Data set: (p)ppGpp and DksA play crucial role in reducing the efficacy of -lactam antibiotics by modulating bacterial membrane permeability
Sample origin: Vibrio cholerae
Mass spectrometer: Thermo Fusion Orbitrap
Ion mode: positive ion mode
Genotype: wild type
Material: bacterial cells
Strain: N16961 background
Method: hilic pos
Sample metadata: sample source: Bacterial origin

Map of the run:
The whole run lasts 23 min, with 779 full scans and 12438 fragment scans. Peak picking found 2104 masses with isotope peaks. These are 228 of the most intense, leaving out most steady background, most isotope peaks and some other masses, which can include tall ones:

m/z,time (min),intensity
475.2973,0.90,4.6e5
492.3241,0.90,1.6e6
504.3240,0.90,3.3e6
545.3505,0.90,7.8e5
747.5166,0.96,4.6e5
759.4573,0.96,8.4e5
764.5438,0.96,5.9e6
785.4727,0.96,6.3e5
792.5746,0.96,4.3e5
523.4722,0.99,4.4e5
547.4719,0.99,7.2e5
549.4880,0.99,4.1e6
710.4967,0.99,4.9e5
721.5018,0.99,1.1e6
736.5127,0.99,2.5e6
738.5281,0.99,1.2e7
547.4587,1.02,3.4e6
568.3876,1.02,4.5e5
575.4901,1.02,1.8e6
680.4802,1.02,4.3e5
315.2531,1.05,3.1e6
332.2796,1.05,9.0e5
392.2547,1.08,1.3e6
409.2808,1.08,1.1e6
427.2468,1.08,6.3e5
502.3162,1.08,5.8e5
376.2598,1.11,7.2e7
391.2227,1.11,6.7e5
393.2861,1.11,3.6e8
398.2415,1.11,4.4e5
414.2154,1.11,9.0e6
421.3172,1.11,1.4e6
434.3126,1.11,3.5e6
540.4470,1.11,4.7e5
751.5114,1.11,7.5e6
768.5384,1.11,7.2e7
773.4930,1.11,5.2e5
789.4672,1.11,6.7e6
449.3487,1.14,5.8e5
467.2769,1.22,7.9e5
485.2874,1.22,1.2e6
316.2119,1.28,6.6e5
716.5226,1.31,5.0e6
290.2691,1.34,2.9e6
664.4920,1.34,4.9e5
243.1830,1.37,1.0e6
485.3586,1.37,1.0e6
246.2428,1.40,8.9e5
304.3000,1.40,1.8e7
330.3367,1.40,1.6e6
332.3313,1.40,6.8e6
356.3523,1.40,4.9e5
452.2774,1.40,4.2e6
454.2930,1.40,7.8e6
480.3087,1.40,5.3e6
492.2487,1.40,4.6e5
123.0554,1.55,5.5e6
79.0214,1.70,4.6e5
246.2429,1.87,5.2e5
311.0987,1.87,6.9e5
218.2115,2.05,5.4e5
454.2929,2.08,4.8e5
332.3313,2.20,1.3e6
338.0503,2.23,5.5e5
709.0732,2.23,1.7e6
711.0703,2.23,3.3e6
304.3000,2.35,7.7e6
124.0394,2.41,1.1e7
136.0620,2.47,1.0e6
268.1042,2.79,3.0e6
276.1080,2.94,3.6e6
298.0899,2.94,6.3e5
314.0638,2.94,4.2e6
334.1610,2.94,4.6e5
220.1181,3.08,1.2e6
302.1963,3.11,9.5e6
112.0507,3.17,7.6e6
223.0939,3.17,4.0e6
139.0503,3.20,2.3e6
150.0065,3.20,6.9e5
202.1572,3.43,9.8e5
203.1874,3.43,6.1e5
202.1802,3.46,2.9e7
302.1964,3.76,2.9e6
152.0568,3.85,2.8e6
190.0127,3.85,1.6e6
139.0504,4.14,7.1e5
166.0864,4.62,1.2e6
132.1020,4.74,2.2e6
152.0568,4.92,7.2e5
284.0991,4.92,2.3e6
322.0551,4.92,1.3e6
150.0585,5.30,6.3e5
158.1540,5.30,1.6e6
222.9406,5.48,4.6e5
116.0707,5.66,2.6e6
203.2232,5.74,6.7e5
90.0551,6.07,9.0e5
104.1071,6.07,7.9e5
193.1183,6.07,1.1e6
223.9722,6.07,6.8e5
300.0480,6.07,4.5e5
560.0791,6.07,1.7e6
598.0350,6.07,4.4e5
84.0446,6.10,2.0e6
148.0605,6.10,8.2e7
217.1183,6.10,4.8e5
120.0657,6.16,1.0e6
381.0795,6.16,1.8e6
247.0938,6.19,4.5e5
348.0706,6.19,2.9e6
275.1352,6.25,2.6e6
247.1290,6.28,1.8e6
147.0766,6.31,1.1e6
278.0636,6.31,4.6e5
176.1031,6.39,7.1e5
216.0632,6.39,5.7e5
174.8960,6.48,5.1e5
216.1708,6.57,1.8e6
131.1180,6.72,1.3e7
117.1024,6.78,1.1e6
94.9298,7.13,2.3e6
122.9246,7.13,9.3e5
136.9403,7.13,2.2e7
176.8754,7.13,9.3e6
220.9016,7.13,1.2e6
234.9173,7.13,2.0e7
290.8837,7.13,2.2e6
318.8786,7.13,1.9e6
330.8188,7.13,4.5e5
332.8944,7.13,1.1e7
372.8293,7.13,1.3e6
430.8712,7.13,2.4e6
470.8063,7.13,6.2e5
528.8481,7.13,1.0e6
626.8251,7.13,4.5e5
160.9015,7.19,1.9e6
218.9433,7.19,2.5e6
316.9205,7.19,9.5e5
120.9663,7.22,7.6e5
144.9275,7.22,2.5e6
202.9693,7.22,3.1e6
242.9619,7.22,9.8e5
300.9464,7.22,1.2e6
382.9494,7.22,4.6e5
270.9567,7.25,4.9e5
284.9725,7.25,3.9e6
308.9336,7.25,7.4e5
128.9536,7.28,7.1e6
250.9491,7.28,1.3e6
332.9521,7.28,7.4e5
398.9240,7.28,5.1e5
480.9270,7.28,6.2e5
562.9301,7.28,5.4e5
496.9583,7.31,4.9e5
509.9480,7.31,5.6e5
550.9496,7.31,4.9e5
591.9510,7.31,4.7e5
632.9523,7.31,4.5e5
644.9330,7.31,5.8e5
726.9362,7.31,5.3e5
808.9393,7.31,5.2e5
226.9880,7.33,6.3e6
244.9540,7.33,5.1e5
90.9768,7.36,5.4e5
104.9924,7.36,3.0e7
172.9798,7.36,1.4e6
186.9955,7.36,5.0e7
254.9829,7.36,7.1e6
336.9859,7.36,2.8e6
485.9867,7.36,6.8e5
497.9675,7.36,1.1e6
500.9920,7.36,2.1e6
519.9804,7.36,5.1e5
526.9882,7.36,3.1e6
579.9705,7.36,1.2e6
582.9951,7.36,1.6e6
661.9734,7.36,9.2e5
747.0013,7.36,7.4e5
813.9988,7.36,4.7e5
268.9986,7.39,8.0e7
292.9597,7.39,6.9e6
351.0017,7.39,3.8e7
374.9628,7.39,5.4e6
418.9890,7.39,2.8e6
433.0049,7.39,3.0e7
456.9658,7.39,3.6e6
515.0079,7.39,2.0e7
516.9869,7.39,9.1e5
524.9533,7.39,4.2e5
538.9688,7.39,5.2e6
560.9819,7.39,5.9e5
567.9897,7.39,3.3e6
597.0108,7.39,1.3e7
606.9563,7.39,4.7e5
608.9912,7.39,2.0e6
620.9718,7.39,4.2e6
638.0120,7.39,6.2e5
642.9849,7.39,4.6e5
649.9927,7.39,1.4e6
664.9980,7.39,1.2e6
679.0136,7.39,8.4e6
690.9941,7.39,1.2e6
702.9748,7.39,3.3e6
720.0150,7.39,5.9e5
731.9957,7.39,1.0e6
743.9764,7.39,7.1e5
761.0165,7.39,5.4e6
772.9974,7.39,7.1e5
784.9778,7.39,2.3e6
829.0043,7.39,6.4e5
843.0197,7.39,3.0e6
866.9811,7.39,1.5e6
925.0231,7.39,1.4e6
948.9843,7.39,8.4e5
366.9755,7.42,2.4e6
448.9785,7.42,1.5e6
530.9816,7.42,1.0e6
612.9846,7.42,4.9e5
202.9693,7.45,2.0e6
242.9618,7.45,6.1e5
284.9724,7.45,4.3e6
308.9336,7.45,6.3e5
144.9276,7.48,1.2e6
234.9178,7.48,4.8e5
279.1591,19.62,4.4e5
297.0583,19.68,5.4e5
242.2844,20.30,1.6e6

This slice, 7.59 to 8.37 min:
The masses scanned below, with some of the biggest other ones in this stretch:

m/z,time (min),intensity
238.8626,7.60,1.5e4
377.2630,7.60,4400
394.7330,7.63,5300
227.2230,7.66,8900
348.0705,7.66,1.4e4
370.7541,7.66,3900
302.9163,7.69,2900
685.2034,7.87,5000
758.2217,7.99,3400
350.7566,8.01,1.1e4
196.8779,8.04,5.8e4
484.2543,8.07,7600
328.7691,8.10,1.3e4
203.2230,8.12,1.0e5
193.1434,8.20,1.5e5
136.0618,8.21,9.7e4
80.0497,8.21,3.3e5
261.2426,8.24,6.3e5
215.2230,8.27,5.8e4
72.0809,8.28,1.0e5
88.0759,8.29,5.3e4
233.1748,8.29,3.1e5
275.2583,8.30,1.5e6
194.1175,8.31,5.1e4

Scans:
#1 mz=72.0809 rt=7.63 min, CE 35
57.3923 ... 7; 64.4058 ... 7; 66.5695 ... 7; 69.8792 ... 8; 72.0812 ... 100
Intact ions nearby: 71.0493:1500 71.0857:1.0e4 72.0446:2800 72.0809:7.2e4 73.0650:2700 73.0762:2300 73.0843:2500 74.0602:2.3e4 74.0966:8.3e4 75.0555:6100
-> Ion formula C4H10N+; adduct and structure open. This scan alone may not settle the call.

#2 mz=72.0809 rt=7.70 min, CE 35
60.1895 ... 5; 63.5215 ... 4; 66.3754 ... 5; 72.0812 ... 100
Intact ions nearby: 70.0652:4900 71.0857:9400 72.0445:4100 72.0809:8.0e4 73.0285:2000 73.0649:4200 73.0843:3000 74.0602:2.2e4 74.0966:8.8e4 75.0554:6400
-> Ion formula C4H10N+; adduct and structure open. This scan alone may not settle the call.

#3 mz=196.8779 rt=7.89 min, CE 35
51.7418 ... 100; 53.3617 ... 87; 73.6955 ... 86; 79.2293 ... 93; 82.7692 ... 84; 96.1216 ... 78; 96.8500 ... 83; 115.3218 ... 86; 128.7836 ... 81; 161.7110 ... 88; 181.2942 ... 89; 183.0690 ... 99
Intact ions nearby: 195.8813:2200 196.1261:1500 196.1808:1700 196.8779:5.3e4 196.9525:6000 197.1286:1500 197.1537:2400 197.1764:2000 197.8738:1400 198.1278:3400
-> Likely inorganic or metal-containing ion. This scan alone may not settle the call.

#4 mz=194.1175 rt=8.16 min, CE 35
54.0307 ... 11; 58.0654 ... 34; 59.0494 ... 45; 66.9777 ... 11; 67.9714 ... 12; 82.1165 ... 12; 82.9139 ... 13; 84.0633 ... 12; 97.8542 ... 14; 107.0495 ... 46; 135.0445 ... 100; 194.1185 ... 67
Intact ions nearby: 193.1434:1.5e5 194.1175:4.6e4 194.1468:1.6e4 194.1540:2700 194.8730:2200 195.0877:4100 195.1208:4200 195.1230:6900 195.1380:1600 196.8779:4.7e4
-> Ion formula C11H16NO2+; adduct and structure open.
Chance of each structure for C11H16NO2 [M]+:
(4-carboxyphenyl)methyl-trimethylazanium, C[N+](C)(C)Cc1ccc(C(=O)O)cc1, p=33%
not listed, p=67%
Peaks:
194.1185 = C11H16NO2+ (precursor)
135.0445 = C8H7O2+ (loss of C3H9N)
107.0495 = C7H7O+ (loss of C4H9NO)
59.0494 = C3H7O+
58.0654 = C3H8N+

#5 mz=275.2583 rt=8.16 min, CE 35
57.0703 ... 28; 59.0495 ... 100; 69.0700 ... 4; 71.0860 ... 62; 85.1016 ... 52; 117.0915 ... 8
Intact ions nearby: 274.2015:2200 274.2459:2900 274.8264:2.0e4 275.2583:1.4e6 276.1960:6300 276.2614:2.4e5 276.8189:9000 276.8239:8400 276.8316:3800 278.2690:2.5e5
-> Ion C16H35O3+, likely [M+H]+ of C16H34O3; structure open.
Chance of each structure for C16H34O3 [M+H]+:
1-(1-decoxypropan-2-yloxy)propan-2-ol, CCCCCCCCCCOCC(C)OCC(C)O, p=11%
CC(C)CCCC(C)CCOCC(C)OCC(C)O (in silico), p=8%
not listed, p=81%
Peaks:
117.0915 = C6H13O2+
85.1016 = C6H13+
71.0860 = C5H11+
59.0495 = C3H7O+
57.0703 = C4H9+

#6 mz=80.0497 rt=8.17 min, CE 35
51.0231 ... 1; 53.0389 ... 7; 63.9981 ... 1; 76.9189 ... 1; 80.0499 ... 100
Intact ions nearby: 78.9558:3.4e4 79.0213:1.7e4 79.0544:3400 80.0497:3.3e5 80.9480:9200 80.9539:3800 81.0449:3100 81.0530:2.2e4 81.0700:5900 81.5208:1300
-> Ion formula C5H6N+; adduct and structure open.
Peaks:
80.0499 = C5H6N+ (precursor)
53.0389 = C4H5+ (loss of HCN)
51.0231 = C4H3+ (loss of CH3N)

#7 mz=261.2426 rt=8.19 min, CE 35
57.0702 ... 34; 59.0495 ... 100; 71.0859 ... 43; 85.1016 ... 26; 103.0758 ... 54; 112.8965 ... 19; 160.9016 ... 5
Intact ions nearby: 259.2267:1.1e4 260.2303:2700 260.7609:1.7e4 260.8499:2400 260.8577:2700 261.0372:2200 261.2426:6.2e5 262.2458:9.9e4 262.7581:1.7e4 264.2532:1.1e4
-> Ion C15H33O3+, likely [M+H]+ of C15H32O3; structure open. Class: Organooxygen compounds.
Chance of each structure for C15H32O3 [M+H]+:
1-[2-(2-methoxyethoxy)ethoxy]decane, CCCCCCCCCCOCCOCCOC, p=45%
not listed, p=55%
Peaks:
103.0758 = C5H11O2+
85.1016 = C6H13+
71.0859 = C5H11+
59.0495 = C3H7O+
57.0702 = C4H9+

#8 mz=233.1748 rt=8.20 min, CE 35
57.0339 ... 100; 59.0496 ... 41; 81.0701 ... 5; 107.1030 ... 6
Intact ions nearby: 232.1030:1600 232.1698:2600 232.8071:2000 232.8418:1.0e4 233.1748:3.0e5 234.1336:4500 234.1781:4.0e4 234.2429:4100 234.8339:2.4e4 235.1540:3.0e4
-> Ion formula C12H25O4+; adduct and structure open.
Chance of each structure:
C=CCOCC(C)OCC(C)OCC(C)O as [M+H]+, p=5%
Tetrapropylene glycol, CC(O)COC(C)COC(C)COC(C)CO as [M+H-H2O]+, p=5%
not listed, p=90%
Peaks:
81.0701 = C6H9+
59.0496 = C3H7O+
57.0339 = C3H5O+

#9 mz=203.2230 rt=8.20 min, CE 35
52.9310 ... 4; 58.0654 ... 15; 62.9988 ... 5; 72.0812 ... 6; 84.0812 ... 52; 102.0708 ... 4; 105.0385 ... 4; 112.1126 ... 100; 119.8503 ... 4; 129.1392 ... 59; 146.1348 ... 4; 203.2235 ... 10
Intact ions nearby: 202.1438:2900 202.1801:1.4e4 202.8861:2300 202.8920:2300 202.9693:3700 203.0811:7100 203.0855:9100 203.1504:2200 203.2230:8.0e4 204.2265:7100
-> C10H26N4, seen as [M+H]+. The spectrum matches Spermine, NCCCNCCCCNCCCN (MSI level 2). Regioisomers cannot be ruled out by MS2. (Organic nitrogen compounds > Organonitrogen compounds).
Peaks:
203.2235 = C10H27N4+ (precursor)
129.1392 = C7H17N2+ (*CCCCNCCCN)
84.0812 = C5H10N+
72.0812 = C4H10N+
58.0654 = C3H8N+

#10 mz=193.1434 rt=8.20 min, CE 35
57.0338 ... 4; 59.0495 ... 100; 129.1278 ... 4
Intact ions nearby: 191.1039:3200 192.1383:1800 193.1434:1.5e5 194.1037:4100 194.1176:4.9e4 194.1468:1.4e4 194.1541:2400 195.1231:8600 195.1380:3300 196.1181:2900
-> Ion formula C9H21O4+; adduct and structure open.
Chance of each structure for C9H20O4 [M+H]+:
2-[2-(2-hydroxypropoxy)propoxy]propan-1-ol, CC(O)COC(C)COC(C)CO, p=25%
3-[3-(3-hydroxypropoxy)propoxy]propan-1-ol, OCCCOCCCOCCCO, p=12%
CC(CO)OCCCOCCCO (in silico), p=4%
not listed, p=59%
Peaks:
59.0495 = C3H7O+
57.0338 = C3H5O+

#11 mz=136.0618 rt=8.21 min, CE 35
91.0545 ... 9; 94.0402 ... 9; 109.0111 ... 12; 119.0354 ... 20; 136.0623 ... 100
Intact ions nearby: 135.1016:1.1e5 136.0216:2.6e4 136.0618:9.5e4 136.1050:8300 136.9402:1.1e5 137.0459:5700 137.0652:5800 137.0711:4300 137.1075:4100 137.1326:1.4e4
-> Ion formula C5H6N5+; adduct and structure open.
Peaks:
136.0623 = C5H6N5+ (precursor)
119.0354 = C5H3N4+ (loss of NH3)
94.0402 = C4H4N3+ (loss of CH2N2)

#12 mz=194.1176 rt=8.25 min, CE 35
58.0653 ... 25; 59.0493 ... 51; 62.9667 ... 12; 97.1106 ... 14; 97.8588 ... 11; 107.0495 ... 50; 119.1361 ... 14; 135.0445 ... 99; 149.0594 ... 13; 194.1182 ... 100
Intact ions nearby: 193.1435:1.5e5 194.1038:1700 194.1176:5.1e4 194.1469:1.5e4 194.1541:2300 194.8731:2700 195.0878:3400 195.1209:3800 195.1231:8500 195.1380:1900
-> Ion formula C11H16NO2+; adduct and structure open.
Chance of each structure for C11H16NO2 [M]+:
(4-carboxyphenyl)methyl-trimethylazanium, C[N+](C)(C)Cc1ccc(C(=O)O)cc1, p=33%
not listed, p=67%
Peaks:
194.1182 = C11H16NO2+ (precursor)
135.0445 = C8H7O2+ (loss of C3H9N)
107.0495 = C7H7O+ (loss of C4H9NO)
59.0493 = C3H7O+
58.0653 = C3H8N+

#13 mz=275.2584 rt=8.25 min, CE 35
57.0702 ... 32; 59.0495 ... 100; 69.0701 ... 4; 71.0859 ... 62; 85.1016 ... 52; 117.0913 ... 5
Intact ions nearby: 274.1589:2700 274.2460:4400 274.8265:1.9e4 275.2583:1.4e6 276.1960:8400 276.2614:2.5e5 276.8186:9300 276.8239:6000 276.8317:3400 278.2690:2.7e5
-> Ion C16H35O3+, likely [M+H]+ of C16H34O3; structure open.
Chance of each structure for C16H34O3 [M+H]+:
1-(1-decoxypropan-2-yloxy)propan-2-ol, CCCCCCCCCCOCC(C)OCC(C)O, p=11%
CC(C)CCCC(C)CCOCC(C)OCC(C)O (in silico), p=8%
not listed, p=81%
Peaks:
117.0913 = C6H13O2+
85.1016 = C6H13+
71.0859 = C5H11+
69.0701 = C5H9+
59.0495 = C3H7O+
57.0702 = C4H9+

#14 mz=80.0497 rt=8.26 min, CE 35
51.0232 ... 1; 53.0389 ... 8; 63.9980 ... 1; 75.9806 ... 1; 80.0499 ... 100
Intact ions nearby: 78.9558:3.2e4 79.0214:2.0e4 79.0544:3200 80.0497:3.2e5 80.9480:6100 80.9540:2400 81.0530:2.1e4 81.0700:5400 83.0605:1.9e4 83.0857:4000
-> Ion formula C5H6N+; adduct and structure open. Possibly formed in the source.
Peaks:
80.0499 = C5H6N+ (precursor)
53.0389 = C4H5+ (loss of HCN)
51.0232 = C4H3+ (loss of CH3N)

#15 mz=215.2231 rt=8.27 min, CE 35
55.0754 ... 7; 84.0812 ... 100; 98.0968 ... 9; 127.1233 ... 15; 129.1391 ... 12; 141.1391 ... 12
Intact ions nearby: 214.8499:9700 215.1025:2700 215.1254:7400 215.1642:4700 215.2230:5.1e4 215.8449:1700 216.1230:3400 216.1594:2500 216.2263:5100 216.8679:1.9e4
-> Ion C11H27N4+, likely [M+H]+ of C11H26N4; structure open. Class: Organonitrogen compounds.
Chance of each structure for C11H26N4 [M+H]+:
C=NCCCNCCCCNCCCN, p=23%
1,4,8,12-tetrazacyclopentadecane, C1CNCCCNCCNCCCNC1, p=6%
1,4,7,11-tetrazacyclopentadecane, C1CCNCCNCCNCCCNC1, p=4%
not listed, p=67%
Peaks:
141.1391 = C8H17N2+ (loss of C3H10N2)
129.1391 = C7H17N2+ (loss of C4H10N2)
127.1233 = C7H15N2+ (loss of C4H12N2)
98.0968 = C6H12N+
84.0812 = C5H10N+

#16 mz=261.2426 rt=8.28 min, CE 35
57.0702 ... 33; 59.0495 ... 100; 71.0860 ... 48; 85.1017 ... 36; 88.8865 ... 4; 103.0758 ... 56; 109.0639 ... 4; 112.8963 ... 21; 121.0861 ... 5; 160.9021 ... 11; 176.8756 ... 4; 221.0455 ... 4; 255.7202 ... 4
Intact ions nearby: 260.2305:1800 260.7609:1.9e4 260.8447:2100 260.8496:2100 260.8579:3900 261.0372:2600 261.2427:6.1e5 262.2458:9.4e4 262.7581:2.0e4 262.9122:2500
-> Ion C15H33O3+, likely [M+H]+ of C15H32O3; structure open. Class: Organooxygen compounds.
Chance of each structure for C15H32O3 [M+H]+:
1-[2-(2-methoxyethoxy)ethoxy]decane, CCCCCCCCCCOCCOCCOC, p=45%
not listed, p=55%
Peaks:
121.0861 = C5H13O3+
103.0758 = C5H11O2+
85.1017 = C6H13+
71.0860 = C5H11+
59.0495 = C3H7O+
57.0702 = C4H9+

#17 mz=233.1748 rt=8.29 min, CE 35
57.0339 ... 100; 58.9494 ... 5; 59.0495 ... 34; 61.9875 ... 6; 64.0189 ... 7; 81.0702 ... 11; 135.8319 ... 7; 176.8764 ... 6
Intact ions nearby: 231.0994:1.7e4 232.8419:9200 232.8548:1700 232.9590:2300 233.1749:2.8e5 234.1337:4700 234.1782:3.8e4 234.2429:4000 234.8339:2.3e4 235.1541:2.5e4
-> Ion formula C12H25O4+; adduct and structure open.
Chance of each structure:
C=CCOCC(C)OCC(C)OCC(C)O as [M+H]+, p=5%
Tetrapropylene glycol, CC(O)COC(C)COC(C)COC(C)CO as [M+H-H2O]+, p=5%
not listed, p=90%
Peaks:
81.0702 = C6H9+
59.0495 = C3H7O+
57.0339 = C3H5O+

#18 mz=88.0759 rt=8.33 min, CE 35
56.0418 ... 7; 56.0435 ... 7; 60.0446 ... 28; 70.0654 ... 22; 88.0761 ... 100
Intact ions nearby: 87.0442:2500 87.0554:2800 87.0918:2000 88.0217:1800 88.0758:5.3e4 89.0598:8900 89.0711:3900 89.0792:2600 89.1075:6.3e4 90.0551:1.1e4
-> Ion formula C4H10NO+; adduct and structure open.
Chance of each structure for C4H9NO [M+H]+:
1-methylazetidin-2-ol, CN1CCC1O, p=28%
N-ethylacetamide, CCNC(C)=O, p=11%
Butyramide, CCCC(N)=O, p=11%
not listed, p=50%
Peaks:
88.0761 = C4H10NO+ (precursor)
70.0654 = C4H8N+ (loss of H2O)
60.0446 = C2H6NO+ (loss of C2H4)

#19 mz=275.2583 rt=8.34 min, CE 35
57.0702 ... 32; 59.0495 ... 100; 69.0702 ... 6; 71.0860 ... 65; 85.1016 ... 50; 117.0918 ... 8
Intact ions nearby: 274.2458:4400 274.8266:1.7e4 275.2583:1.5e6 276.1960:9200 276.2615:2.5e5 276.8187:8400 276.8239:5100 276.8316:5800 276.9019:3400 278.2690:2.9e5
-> Ion C16H35O3+, likely [M+H]+ of C16H34O3; structure open.
Chance of each structure for C16H34O3 [M+H]+:
1-(1-decoxypropan-2-yloxy)propan-2-ol, CCCCCCCCCCOCC(C)OCC(C)O, p=11%
CC(C)CCCC(C)CCOCC(C)OCC(C)O (in silico), p=8%
not listed, p=81%
Peaks:
117.0918 = C6H13O2+
85.1016 = C6H13+
71.0860 = C5H11+
69.0702 = C5H9+
59.0495 = C3H7O+
57.0702 = C4H9+

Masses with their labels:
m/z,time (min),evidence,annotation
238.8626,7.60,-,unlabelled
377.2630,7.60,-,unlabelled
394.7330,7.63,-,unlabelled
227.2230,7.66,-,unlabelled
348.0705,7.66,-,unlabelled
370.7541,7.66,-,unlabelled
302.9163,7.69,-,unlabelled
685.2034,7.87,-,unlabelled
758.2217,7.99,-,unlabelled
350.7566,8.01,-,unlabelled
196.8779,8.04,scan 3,probably an inorganic or metal-containing ion
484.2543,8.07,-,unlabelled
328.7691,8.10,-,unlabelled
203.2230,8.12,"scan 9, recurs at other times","putatively Spermine, C10H26N4 [M+H]+ (perhaps background, or a peak's tail)"
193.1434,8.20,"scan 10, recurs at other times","C9H21O4+ (perhaps background, or a peak's tail)"
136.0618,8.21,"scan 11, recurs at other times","C5H6N5+ (perhaps background, or a peak's tail)"
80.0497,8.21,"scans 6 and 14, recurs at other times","C5H6N+ (perhaps background, or a peak's tail)"
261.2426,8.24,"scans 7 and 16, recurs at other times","probably C15H32O3 [M+H]+ (perhaps background, or a peak's tail)"
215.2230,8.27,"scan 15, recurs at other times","probably C11H26N4 [M+H]+ (perhaps background, or a peak's tail)"
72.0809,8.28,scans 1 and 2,probably C4H10N+
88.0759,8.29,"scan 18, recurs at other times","C4H10NO+ (perhaps background, or a peak's tail)"
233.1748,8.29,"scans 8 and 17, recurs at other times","C12H25O4+ (perhaps background, or a peak's tail)"
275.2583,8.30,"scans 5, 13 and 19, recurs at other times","probably C16H34O3 [M+H]+ (perhaps background, or a peak's tail)"
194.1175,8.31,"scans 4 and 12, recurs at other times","C11H16NO2+ (perhaps background, or a peak's tail)"